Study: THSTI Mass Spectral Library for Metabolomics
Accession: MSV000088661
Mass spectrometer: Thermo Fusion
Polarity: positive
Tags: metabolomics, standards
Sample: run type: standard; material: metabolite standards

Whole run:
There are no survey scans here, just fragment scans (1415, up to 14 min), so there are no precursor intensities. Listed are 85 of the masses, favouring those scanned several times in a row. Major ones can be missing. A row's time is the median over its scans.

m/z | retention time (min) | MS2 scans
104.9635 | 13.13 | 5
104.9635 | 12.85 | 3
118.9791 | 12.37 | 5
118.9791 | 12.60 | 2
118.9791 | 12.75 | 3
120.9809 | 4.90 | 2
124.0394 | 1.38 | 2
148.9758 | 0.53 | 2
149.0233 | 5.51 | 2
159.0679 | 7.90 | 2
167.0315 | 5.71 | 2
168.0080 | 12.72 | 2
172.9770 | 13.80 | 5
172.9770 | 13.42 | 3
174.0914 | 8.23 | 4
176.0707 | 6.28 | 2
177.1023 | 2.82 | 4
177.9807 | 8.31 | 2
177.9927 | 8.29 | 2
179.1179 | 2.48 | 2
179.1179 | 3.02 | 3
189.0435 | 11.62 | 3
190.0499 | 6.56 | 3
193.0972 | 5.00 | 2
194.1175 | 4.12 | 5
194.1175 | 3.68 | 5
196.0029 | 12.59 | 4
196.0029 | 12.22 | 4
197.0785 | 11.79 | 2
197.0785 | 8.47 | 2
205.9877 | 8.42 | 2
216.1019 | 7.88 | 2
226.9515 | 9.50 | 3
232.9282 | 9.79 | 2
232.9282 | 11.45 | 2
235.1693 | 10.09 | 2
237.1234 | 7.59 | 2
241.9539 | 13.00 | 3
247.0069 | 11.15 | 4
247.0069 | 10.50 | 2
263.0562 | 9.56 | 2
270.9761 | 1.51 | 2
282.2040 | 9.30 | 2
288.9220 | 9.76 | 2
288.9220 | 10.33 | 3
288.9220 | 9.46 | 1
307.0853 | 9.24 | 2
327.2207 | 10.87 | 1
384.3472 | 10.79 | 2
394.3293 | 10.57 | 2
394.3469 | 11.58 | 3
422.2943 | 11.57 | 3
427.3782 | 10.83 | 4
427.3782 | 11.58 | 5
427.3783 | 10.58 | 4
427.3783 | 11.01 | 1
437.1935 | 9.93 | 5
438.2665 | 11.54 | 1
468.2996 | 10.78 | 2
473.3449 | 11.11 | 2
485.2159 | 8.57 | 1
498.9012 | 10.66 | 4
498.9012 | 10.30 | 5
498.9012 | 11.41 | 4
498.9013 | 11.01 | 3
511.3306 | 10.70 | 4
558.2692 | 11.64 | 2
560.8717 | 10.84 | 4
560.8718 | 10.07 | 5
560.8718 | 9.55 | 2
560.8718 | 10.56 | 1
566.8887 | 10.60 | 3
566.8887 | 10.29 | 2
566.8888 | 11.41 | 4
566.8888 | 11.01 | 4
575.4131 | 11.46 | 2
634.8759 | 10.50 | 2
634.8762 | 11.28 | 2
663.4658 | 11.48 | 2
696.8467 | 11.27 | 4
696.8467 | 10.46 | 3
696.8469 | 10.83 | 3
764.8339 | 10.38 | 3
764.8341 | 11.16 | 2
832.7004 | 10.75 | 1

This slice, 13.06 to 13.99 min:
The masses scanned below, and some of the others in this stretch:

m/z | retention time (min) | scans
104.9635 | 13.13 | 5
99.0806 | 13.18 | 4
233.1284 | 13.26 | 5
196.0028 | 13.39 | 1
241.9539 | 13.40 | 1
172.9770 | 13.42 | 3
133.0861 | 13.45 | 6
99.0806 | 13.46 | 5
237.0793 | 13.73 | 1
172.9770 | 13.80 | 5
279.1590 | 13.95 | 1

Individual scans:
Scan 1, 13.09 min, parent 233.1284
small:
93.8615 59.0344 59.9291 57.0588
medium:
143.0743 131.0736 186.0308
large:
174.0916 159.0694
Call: Ion C13H17N2O2+, likely [M+H]+ of C13H16N2O2; structure open. This scan alone may not settle the call. (p = 0.89).
Annotated peaks: m/z 174.0916 C11H12NO+ (C2H5NO lost)
Chance of each structure for C13H16N2O2 [M+H]+: 2-[2-(1H-indol-3-yl)ethylamino]propanoic acid, CC(NCCc1c[nH]c2ccccc12)C(=O)O (in silico): 0.16; not listed: 0.84

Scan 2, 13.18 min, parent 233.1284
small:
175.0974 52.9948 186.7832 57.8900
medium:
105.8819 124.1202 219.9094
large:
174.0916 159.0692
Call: Tentatively 2-[2-(1H-indol-3-yl)ethylamino]propanoic acid, CC(NCCc1c[nH]c2ccccc12)C(=O)O or a related isomer (C13H16N2O2, [M+H]+). The candidate was generated in silico. (p = 0.69). Likely class: Indoles and derivatives.
Annotated peaks: m/z 174.0916 C11H12NO+ (C2H5NO lost)

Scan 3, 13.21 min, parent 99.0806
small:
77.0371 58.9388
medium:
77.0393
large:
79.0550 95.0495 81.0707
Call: Ion C6H11O+, likely [M+H]+ of C6H10O; structure open.

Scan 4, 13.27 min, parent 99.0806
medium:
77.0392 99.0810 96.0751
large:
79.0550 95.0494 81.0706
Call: Ion C6H11O+, likely [M+H]+ of C6H10O; structure open.

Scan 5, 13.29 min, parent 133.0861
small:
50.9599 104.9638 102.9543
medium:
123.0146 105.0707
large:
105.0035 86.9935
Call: Ion formula probably C6H13O3+. Much of the strong signal is not assigned to this ion.

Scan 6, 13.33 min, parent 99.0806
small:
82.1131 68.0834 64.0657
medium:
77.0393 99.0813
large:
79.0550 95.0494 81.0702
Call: Ion C6H11O+, likely [M+H]+ of C6H10O; structure open.

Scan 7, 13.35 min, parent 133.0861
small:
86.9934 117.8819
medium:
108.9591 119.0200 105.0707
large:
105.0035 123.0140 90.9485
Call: Ion formula probably C6H13O3+. Much of the strong signal is not assigned to this ion.

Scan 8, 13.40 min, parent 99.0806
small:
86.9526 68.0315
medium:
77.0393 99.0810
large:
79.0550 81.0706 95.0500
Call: Ion C6H11O+, likely [M+H]+ of C6H10O; structure open.

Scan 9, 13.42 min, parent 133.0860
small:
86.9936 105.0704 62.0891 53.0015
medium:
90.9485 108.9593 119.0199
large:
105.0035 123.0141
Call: Ion formula probably C6H13O3+. Much of the strong signal is not assigned to this ion.

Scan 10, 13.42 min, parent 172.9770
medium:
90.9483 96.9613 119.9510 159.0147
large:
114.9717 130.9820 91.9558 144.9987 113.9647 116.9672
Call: Reads as inorganic or metal-containing ion. (p = 0.80)

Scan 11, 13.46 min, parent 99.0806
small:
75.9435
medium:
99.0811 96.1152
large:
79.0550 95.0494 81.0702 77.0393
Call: Ion C6H11O+, likely [M+H]+ of C6H10O; structure open.

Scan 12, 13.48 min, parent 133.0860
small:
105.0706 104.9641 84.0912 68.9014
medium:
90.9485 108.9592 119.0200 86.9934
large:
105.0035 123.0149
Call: Ion formula probably C6H13O3+. Much of the strong signal is not assigned to this ion.

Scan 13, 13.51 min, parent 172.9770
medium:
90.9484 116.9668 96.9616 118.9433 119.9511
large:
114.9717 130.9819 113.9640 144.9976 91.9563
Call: Reads as inorganic or metal-containing ion. (p = 0.80)

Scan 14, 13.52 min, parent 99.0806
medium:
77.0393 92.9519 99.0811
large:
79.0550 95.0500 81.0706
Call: Ion C6H11O+, likely [M+H]+ of C6H10O; structure open.

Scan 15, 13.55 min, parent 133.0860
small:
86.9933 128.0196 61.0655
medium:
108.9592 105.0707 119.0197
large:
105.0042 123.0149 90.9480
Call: Ion formula probably C6H13O3+. Much of the strong signal is not assigned to this ion.

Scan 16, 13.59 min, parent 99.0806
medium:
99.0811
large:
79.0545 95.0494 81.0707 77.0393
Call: Ion C6H11O+, likely [M+H]+ of C6H10O; structure open.

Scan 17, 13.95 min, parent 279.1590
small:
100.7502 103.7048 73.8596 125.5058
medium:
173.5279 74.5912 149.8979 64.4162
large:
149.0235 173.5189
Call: Ion C16H23O4+, likely [M+H]+ of C16H22O4; structure open. (p = 0.78). Likely class: Benzene and substituted derivatives.
Annotated peaks: m/z 149.0235 C8H5O3+ (C8H18O lost)

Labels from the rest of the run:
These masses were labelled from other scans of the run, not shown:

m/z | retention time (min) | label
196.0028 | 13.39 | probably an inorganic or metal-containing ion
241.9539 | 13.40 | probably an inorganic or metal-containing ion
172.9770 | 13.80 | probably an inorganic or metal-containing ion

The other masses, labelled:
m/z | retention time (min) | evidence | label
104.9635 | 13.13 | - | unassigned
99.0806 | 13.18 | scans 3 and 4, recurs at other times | probably C6H10O [M+H]+ (perhaps background, or a peak's tail)
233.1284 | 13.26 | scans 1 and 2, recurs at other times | tentatively 2-[2-(1H-indol-3-yl)ethylamino]propanoic acid or an isomer, C13H16N2O2 [M+H]+ (perhaps background, or a peak's tail)
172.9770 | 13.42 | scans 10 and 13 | probably an inorganic or metal-containing ion
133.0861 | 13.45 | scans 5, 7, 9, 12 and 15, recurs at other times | tentatively C6H13O3+ (the spectrum may be mixed) (perhaps background, or a peak's tail)
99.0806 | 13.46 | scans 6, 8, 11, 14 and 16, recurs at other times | probably C6H10O [M+H]+ (perhaps background, or a peak's tail)
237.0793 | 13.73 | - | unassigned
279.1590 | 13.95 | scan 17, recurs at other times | probably C16H22O4 [M+H]+ (perhaps background, or a peak's tail)